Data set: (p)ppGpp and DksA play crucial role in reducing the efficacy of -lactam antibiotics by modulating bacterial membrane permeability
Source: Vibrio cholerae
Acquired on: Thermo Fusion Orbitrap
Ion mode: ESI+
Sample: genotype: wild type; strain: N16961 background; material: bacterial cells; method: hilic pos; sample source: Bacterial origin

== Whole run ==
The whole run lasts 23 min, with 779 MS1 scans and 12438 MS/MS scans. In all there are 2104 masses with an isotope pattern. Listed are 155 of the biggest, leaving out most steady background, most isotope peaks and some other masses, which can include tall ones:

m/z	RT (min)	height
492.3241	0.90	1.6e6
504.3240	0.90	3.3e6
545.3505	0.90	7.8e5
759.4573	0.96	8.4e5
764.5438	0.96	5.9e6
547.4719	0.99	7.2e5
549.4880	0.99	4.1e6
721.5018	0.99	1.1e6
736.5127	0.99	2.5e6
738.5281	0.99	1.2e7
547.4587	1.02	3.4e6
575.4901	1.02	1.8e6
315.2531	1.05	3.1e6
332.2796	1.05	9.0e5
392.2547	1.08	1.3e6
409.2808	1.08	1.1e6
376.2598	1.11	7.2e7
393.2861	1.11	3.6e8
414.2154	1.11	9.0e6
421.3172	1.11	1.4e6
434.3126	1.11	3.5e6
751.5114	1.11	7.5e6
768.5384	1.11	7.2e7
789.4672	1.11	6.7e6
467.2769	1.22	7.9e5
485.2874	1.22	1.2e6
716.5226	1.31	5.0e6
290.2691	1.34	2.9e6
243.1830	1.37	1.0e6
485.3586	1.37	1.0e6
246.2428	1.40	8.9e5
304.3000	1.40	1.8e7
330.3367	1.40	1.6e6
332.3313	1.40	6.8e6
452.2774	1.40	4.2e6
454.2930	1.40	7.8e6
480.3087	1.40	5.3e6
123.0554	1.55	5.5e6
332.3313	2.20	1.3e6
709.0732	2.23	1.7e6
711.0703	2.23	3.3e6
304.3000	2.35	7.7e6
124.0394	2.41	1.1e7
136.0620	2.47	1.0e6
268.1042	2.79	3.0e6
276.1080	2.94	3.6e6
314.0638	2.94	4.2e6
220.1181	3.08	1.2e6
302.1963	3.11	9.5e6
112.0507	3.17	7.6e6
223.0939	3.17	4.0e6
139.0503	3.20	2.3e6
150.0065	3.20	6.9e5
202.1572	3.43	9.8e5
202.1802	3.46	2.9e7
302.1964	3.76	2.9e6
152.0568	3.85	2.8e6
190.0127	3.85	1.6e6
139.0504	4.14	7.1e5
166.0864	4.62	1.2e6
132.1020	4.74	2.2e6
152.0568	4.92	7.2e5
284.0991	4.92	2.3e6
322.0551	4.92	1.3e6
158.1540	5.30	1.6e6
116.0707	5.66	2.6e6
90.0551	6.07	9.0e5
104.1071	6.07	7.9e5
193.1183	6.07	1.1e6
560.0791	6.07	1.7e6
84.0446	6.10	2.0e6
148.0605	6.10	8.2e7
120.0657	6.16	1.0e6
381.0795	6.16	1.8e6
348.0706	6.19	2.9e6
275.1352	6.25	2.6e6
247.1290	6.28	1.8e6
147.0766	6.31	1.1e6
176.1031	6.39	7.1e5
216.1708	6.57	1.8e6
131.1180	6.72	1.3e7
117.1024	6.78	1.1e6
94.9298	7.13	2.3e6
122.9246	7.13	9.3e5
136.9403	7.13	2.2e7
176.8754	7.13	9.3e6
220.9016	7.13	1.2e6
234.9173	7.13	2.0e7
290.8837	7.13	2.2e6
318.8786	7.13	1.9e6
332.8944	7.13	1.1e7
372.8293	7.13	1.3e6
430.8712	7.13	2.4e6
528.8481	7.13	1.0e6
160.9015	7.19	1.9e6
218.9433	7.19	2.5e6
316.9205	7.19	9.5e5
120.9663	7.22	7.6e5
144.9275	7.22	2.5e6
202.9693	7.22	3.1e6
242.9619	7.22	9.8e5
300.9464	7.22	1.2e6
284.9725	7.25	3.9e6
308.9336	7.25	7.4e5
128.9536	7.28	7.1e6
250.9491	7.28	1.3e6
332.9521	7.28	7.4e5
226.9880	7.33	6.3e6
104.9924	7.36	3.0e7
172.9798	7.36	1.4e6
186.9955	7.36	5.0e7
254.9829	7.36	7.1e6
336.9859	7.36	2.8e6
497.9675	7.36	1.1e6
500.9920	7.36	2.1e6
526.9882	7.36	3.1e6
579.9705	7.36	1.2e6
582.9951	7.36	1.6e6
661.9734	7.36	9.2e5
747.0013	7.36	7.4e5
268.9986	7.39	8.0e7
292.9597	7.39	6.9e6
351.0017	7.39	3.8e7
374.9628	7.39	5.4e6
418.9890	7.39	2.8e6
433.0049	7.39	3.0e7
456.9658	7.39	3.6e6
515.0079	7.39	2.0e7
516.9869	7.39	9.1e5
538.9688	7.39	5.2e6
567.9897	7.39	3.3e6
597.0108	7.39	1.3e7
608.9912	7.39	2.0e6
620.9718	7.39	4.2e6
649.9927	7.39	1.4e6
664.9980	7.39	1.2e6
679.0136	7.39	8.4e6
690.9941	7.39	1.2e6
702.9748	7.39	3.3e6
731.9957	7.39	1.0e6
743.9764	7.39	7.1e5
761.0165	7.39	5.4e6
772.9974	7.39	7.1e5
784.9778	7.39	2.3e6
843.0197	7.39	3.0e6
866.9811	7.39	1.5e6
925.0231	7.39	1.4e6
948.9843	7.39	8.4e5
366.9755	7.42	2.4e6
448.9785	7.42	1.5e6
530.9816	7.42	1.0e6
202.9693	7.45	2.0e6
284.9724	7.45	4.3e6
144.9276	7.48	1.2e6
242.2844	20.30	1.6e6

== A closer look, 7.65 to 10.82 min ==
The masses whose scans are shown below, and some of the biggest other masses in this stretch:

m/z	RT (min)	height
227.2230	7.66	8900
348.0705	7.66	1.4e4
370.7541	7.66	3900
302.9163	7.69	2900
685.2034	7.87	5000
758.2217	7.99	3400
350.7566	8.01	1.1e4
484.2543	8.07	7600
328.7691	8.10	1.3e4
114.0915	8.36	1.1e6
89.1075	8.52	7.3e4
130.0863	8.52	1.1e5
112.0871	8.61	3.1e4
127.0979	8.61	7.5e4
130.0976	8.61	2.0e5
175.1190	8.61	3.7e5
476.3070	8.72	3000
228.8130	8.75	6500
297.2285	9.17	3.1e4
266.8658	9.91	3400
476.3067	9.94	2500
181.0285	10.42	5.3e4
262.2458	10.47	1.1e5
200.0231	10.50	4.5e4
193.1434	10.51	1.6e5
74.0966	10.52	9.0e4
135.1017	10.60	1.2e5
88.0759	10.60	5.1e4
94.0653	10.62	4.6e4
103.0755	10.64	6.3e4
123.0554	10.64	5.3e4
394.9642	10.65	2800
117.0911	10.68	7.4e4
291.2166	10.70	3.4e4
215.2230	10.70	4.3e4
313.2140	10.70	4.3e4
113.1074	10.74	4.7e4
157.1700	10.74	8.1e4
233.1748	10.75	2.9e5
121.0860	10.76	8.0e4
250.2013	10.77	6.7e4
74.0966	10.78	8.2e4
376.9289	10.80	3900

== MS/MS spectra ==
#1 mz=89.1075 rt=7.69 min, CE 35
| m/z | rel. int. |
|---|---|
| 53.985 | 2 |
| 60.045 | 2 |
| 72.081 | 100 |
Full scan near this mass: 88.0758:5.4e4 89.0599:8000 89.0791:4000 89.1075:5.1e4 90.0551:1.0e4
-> Likely formula C4H12N2 ([M+H]+, ion C4H13N2+). Estimated probability 0.86. Likely class: Organonitrogen compounds.
Peak formulas, by exact mass: 72.081 C4H10N+ (loss of NH3)
Candidates for C4H12N2 [M+H]+, with the chance of each: 37% Putrescine, NCCCCN | 5% 1,1-Dimethylethylenediamine, CN(C)CCN | 5% N-Ethylethylenediamine, CCNCCN | 53% other

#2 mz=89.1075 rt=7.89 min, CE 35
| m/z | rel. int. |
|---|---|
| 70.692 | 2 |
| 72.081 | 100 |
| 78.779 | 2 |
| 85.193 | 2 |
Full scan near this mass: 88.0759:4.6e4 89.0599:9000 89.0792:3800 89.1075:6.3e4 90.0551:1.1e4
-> Likely formula C4H12N2 ([M+H]+, ion C4H13N2+). This scan alone may not settle the call. Estimated probability 0.78.
Peak formulas, by exact mass: 72.081 C4H10N+ (loss of NH3)
Candidates for C4H12N2 [M+H]+, with the chance of each: 33% Putrescine, NCCCCN | 4% 1,1-Dimethylethylenediamine, CN(C)CCN | 3% N-Ethylethylenediamine, CCNCCN | 60% other

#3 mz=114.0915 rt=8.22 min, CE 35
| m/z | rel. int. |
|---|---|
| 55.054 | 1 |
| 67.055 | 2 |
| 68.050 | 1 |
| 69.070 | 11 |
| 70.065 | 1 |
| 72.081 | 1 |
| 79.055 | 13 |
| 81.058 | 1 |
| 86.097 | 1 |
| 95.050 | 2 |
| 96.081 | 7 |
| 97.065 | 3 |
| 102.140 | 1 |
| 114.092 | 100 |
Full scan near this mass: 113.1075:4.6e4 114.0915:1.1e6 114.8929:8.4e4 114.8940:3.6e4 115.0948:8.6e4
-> Composition C6H12NO+; not identified further. Estimated probability 1.00.
Peak formulas, by exact mass: 55.054 C4H7+ (loss of C2H5NO) | 67.055 C5H7+ (loss of CH5NO) | 68.050 C4H6N+ (loss of C2H6O) | 69.070 C5H9+ (loss of CH3NO) | 70.065 C4H8N+ (loss of C2H4O) | 72.081 C4H10N+ (loss of C2H2O) | 79.055 C6H7+ (loss of H2O + NH3) | 86.097 C5H12N+ (loss of CO) | 96.081 C6H10N+ (loss of H2O) | 97.065 C6H9O+ (loss of NH3) | 114.092 precursor

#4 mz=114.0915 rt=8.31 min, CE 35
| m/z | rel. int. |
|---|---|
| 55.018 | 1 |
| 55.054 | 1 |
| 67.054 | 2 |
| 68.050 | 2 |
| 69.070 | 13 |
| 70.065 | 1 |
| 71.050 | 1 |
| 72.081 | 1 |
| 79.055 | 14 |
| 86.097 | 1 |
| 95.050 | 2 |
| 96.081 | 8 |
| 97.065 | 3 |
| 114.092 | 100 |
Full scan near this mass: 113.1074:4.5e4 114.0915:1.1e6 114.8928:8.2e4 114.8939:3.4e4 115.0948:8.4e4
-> Composition C6H12NO+; not identified further. Estimated probability 1.00.
Peak formulas, by exact mass: 55.018 C3H3O+ (loss of C3H9N) | 55.054 C4H7+ (loss of C2H5NO) | 67.054 C5H7+ (loss of CH5NO) | 68.050 C4H6N+ (loss of C2H6O) | 69.070 C5H9+ (loss of CH3NO) | 70.065 C4H8N+ (loss of C2H4O) | 72.081 C4H10N+ (loss of C2H2O) | 79.055 C6H7+ (loss of H2O + NH3) | 86.097 C5H12N+ (loss of CO) | 96.081 C6H10N+ (loss of H2O) | 97.065 C6H9O+ (loss of NH3) | 114.092 precursor

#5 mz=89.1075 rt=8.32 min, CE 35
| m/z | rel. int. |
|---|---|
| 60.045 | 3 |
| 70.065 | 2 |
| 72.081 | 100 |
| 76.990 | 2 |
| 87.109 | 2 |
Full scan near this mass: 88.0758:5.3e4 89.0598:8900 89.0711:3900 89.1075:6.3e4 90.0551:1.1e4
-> Likely formula C4H12N2 ([M+H]+, ion C4H13N2+). Estimated probability 0.90.
Peak formulas, by exact mass: 72.081 C4H10N+ (loss of NH3)
Candidates for C4H12N2 [M+H]+, with the chance of each: 8% Putrescine, NCCCCN | 5% 1,1-Dimethylethylenediamine, CN(C)CCN | 4% N-Ethylethylenediamine, CCNCCN | 83% other

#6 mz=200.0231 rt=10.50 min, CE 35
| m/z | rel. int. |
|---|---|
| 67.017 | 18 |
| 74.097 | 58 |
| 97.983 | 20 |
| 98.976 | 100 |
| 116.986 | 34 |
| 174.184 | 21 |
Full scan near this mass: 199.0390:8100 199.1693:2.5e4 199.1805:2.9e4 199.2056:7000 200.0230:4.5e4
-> Likely inorganic or metal-containing ion. This scan alone may not settle the call. Estimated probability 0.78.

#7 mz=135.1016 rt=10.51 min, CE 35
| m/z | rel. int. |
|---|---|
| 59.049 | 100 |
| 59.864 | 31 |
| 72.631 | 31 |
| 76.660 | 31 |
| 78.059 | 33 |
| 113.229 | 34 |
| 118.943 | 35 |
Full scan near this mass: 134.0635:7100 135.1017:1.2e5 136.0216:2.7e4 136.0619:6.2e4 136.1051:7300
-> Likely formula C6H14O3 ([M+H]+, ion C6H15O3+). Much of the strong signal is not assigned to this ion.

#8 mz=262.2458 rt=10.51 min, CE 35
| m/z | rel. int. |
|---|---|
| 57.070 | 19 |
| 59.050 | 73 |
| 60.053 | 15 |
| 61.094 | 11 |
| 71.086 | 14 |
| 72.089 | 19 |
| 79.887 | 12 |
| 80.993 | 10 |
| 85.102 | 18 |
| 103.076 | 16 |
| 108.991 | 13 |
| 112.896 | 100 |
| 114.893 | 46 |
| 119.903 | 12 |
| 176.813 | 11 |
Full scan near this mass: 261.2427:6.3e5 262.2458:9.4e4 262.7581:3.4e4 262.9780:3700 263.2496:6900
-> Composition C15H33O3+; not identified further. What was isolated is the M+1 isotope of that ion.

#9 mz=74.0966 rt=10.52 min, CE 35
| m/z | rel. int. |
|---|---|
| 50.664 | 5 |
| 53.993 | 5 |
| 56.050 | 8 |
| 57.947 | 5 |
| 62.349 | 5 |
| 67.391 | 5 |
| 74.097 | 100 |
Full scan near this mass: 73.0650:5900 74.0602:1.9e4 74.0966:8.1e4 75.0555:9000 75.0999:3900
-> Tentative composition C4H12N+.

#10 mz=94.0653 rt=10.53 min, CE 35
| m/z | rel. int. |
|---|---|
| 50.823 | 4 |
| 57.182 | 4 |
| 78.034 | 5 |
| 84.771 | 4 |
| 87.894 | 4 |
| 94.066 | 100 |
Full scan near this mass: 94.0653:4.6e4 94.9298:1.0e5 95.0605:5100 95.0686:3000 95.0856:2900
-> Composition C6H8N+; not identified further. This scan alone may not settle the call.

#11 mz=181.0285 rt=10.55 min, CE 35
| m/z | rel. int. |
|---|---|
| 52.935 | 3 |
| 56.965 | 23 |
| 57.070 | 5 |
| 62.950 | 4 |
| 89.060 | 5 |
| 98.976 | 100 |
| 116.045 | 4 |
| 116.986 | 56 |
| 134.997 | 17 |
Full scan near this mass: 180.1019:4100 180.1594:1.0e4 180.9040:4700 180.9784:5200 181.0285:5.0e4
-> Likely inorganic or metal-containing ion. Estimated probability 0.80.

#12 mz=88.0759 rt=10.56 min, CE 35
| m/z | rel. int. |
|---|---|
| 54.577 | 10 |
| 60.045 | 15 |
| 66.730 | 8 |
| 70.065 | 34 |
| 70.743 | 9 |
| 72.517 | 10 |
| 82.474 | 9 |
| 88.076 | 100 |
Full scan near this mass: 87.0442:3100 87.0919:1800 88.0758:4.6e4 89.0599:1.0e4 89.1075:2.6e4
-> Likely formula C4H9NO ([M+H]+, ion C4H10NO+). Estimated probability 0.98.
Peak formulas, by exact mass: 60.045 C2H6NO+ (loss of C2H4) | 70.065 C4H8N+ (loss of H2O) | 88.076 precursor

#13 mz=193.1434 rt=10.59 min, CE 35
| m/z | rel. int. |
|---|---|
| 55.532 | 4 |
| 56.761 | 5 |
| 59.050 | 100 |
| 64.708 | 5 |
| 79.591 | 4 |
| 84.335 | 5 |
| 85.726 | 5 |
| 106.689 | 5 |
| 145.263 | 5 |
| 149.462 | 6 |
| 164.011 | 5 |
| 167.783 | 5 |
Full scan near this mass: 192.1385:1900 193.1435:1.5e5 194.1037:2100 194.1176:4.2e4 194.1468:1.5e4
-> Likely formula C9H20O4 ([M+H]+, ion C9H21O4+). Estimated probability 0.91. Likely class: Organooxygen compounds. This scan alone may not settle the call.
Peak formulas, by exact mass: 59.050 C3H7O+
Candidates for C9H20O4 [M+H]+, with the chance of each: 12% 2-[2-(2-hydroxypropoxy)propoxy]propan-1-ol, CC(O)COC(C)COC(C)CO | 7% 3-[3-(3-hydroxypropoxy)propoxy]propan-1-ol, OCCCOCCCOCCCO | 81% other

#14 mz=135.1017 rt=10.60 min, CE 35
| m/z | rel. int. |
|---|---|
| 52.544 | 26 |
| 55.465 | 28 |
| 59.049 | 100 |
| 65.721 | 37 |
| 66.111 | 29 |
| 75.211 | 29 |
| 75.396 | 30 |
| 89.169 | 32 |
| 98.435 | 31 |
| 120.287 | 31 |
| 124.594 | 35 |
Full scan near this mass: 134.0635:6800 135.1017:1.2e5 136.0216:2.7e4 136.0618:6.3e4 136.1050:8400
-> Composition C6H15O3+; not identified further. This scan alone may not settle the call. Much of the strong signal is not assigned to this ion.

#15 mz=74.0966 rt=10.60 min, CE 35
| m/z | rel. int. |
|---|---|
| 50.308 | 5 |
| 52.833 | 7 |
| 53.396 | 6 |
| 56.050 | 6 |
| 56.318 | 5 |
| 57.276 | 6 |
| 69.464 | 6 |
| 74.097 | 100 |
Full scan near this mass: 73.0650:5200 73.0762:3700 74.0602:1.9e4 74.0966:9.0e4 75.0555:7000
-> Composition C4H12N+; not identified further. This scan alone may not settle the call.

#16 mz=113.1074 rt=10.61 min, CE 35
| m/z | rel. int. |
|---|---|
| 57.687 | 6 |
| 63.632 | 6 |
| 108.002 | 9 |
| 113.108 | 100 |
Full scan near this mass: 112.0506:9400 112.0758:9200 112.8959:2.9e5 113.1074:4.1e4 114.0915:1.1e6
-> Tentative composition C6H13N2+. This scan alone may not settle the call. The spectrum may be mixed.

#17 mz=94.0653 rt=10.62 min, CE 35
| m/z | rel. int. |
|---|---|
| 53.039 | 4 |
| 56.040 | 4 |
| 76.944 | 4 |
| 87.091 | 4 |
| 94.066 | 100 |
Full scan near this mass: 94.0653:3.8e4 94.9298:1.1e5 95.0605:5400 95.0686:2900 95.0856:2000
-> Composition C6H8N+; not identified further.

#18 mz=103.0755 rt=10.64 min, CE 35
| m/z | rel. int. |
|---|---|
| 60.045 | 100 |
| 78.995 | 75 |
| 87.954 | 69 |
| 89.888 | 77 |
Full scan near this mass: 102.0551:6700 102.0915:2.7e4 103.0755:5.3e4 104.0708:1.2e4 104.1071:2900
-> Likely formula C5H10O2 ([M+H]+, ion C5H11O2+). Much of the strong signal is not assigned to this ion.

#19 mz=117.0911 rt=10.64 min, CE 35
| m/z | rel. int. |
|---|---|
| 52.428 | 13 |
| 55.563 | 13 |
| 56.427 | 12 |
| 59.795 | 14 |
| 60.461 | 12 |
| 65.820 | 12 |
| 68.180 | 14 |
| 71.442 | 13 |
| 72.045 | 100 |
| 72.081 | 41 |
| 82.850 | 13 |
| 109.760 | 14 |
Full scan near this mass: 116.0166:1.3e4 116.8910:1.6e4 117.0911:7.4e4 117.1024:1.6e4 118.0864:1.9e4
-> Likely formula C6H12O2 ([M+H]+, ion C6H13O2+). Much of the strong signal is not assigned to this ion.

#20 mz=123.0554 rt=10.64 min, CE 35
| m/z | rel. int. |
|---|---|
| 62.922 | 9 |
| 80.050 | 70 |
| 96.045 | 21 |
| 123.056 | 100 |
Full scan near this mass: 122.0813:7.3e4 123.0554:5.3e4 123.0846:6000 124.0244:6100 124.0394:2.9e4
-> Likely formula C6H6N2O ([M+H]+, ion C6H7N2O+). Estimated probability 0.83.
Peak formulas, by exact mass: 80.050 C5H6N+ (loss of HNCO) | 96.045 C5H6NO+ (loss of HCN) | 123.056 precursor
Candidates for C6H6N2O [M+H]+, with the chance of each: 49% Nicotinamide, NC(=O)c1cccnc1 | 23% Isonicotinamide, NC(=O)c1ccncc1 | 28% other

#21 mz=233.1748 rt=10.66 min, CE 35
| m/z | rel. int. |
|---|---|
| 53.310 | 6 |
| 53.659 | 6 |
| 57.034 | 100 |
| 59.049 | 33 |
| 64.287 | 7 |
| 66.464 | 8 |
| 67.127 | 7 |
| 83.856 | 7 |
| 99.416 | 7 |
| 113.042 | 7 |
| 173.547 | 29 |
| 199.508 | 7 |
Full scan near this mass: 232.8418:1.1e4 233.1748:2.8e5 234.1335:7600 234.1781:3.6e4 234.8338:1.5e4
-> Composition C12H25O4+; not identified further. Estimated probability 0.97.
Peak formulas, by exact mass: 57.034 C3H5O+ | 59.049 C3H7O+
Candidates, with the chance of each: 4% CC=COC(C)COCC(C)OCC(C)O as [M+H]+ (in silico) | 4% Tetrapropylene glycol, CC(O)COC(C)COC(C)COC(C)CO as [M+H-H2O]+ | 4% CC=COCC(C)OCC(C)OCC(C)O as [M+H]+ | 88% other

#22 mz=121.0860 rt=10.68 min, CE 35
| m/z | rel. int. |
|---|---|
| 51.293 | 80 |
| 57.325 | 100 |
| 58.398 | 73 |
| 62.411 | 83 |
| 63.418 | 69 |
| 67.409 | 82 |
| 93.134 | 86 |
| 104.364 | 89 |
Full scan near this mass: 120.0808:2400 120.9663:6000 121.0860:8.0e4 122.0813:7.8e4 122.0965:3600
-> Composition C5H13O3+; not identified further. This scan alone may not settle the call. Much of the strong signal is not assigned to this ion.

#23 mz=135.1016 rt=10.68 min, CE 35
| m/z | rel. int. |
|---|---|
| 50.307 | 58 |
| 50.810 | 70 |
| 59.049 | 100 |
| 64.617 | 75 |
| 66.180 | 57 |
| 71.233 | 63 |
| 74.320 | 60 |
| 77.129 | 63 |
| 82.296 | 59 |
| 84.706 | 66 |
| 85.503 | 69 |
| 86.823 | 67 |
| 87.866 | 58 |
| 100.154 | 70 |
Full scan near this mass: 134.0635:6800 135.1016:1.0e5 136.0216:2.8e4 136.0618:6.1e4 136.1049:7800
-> Composition C6H15O3+; not identified further. This scan alone may not settle the call. Much of the strong signal is not assigned to this ion.

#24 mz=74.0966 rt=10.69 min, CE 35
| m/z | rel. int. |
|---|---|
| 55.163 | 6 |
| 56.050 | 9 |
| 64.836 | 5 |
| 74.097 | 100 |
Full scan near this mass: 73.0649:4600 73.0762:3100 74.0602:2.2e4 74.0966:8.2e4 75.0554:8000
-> Composition C4H12N+; not identified further. This scan alone may not settle the call.

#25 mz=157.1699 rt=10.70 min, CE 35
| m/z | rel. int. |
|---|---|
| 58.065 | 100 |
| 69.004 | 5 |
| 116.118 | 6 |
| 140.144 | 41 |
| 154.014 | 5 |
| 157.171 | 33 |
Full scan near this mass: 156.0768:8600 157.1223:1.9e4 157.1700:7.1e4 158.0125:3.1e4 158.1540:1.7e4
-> [M+H]+ of C9H20N2; best candidate, uncertain: 4-Amino-2,2,6,6-tetramethylpyridine, CC1(C)CC(N)CC(C)(C)N1. Estimated probability 0.52.
Peak formulas, by exact mass: 58.065 C3H8N+ (loss of C6H13N) | 140.144 C9H18N+ (loss of NH3) | 157.171 precursor
Candidates for C9H20N2 [M+H]+, with the chance of each: 52% 4-Amino-2,2,6,6-tetramethylpyridine, CC1(C)CC(N)CC(C)(C)N1 | 48% other

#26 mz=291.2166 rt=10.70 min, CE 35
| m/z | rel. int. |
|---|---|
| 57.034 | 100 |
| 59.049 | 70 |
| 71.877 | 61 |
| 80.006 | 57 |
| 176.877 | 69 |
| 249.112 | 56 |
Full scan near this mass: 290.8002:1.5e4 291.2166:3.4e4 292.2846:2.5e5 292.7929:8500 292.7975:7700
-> Tentative composition C15H31O5+. Much of the strong signal is not assigned to this ion.

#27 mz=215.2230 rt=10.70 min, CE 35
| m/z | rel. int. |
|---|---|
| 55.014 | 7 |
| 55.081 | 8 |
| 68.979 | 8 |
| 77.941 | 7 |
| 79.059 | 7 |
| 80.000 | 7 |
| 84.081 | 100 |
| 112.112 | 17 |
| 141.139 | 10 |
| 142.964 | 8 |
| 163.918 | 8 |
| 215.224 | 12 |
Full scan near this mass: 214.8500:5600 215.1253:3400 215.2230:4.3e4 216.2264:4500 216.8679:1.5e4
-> Likely formula C11H26N4 ([M+H]+, ion C11H27N4+). This scan alone may not settle the call. Estimated probability 0.92.
Peak formulas, by exact mass: 84.081 C5H10N+ | 112.112 C7H14N+ | 141.139 C8H17N2+ (loss of C3H10N2) | 215.224 precursor
Candidates for C11H26N4 [M+H]+, with the chance of each: 20% C=NCCCNCCCCNCCCN | 6% 1,4,8,12-tetrazacyclopentadecane, C1CNCCCNCCNCCCNC1 | 3% 1,4,7,11-tetrazacyclopentadecane, C1CCNCCNCCNCCCNC1 | 71% other

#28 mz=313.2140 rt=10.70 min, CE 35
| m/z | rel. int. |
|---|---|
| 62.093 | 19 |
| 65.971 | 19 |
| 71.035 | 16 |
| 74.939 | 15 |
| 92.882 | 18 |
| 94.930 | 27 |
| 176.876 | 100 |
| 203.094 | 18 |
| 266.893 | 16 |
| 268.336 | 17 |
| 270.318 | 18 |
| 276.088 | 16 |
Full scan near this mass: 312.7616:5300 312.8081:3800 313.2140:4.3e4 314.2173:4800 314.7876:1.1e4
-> Composition C16H34KO3+; not identified further. Another ion of the same compound would help confirm this. Much of the strong signal is not assigned to this ion.

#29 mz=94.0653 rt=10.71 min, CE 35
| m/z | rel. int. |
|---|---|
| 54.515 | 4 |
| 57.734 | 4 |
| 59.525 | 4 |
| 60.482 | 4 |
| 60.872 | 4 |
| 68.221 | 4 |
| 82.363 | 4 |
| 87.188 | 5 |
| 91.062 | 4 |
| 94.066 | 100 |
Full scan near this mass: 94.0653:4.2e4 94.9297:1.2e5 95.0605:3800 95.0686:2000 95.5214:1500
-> Composition C6H8N+; not identified further. This scan alone may not settle the call.

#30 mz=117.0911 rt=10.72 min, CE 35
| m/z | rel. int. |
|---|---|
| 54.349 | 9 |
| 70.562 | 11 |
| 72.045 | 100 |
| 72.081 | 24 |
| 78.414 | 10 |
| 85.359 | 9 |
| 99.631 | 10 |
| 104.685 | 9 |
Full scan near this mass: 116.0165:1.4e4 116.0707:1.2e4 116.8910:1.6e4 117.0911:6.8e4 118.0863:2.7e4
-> Likely formula C6H12O2 ([M+H]+, ion C6H13O2+). Much of the strong signal is not assigned to this ion.

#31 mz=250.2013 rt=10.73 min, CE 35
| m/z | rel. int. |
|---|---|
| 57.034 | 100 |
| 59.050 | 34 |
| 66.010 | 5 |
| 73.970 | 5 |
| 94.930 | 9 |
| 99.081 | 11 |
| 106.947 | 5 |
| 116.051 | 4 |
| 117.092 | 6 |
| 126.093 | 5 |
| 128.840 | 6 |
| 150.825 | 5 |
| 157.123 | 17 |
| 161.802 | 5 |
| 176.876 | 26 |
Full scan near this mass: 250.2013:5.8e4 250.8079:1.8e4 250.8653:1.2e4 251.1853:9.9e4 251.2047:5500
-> Tentative composition C12H28NO4+. Estimated probability 0.67.
Peak formulas, by exact mass: 57.034 C3H5O+ | 59.050 C3H7O+ | 99.081 C6H11O+ | 117.092 C6H13O2+ | 157.123 C9H17O2+
Candidates for C12H24O4 [M+NH4]+, with the chance of each: 31% C=CCOCC(C)OCC(C)OCC(C)O | 5% 2-[2-(2-prop-2-enoxypropoxy)propoxy]propan-1-ol, C=CCOC(C)COC(C)COC(C)CO | 64% other

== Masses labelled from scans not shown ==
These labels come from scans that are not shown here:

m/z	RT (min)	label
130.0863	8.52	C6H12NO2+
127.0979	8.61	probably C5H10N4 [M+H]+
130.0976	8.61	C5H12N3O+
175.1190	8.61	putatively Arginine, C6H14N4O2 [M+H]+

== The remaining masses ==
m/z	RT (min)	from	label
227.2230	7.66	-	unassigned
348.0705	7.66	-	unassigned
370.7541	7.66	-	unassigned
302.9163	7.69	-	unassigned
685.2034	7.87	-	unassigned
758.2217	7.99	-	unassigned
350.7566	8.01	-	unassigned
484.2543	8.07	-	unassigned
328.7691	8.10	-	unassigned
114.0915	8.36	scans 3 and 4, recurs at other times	C6H12NO+ (perhaps background, or a peak's tail)
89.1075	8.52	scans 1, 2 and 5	probably C4H12N2 [M+H]+
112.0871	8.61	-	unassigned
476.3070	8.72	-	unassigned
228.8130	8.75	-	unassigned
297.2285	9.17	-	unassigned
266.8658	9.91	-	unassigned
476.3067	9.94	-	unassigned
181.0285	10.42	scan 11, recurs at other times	probably an inorganic or metal-containing ion (perhaps background, or a peak's tail)
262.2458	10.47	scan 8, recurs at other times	perhaps an isotope peak of C15H33O3+ (perhaps background, or a peak's tail)
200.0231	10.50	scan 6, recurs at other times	probably an inorganic or metal-containing ion (perhaps background, or a peak's tail)
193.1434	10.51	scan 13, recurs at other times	probably C9H20O4 [M+H]+ (perhaps background, or a peak's tail)
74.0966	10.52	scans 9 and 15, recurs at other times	tentatively C4H12N+ (perhaps background, or a peak's tail)
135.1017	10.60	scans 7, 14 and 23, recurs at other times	probably C6H14O3 [M+H]+ (the spectrum may be mixed) (perhaps background, or a peak's tail)
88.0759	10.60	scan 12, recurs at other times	probably C4H9NO [M+H]+ (perhaps background, or a peak's tail)
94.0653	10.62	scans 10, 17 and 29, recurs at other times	probably C6H8N+ (perhaps background, or a peak's tail)
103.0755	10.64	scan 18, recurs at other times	probably C5H10O2 [M+H]+ (the spectrum may be mixed) (perhaps background, or a peak's tail)
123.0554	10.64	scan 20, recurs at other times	probably C6H6N2O [M+H]+ (perhaps background, or a peak's tail)
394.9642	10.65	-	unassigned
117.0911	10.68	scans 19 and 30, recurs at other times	probably C6H12O2 [M+H]+ (the spectrum may be mixed) (perhaps background, or a peak's tail)
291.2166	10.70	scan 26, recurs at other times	tentatively C15H31O5+ (the spectrum may be mixed) (perhaps background, or a peak's tail)
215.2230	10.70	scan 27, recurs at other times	probably C11H26N4 [M+H]+ (perhaps background, or a peak's tail)
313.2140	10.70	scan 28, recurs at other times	probably C16H34KO3+ (the spectrum may be mixed) (perhaps background, or a peak's tail)
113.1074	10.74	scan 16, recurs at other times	tentatively C6H13N2+ (the spectrum may be mixed) (perhaps background, or a peak's tail)
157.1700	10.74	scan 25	tentatively 4-Amino-2,2,6,6-tetramethylpyridine, C9H20N2 [M+H]+, usually a lab contaminant
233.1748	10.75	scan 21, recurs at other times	C12H25O4+ (perhaps background, or a peak's tail)
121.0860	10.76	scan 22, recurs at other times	probably C5H13O3+ (the spectrum may be mixed) (perhaps background, or a peak's tail)
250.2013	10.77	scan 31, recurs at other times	tentatively C12H28NO4+ (perhaps background, or a peak's tail)
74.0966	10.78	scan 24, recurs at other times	probably C4H12N+ (perhaps background, or a peak's tail)
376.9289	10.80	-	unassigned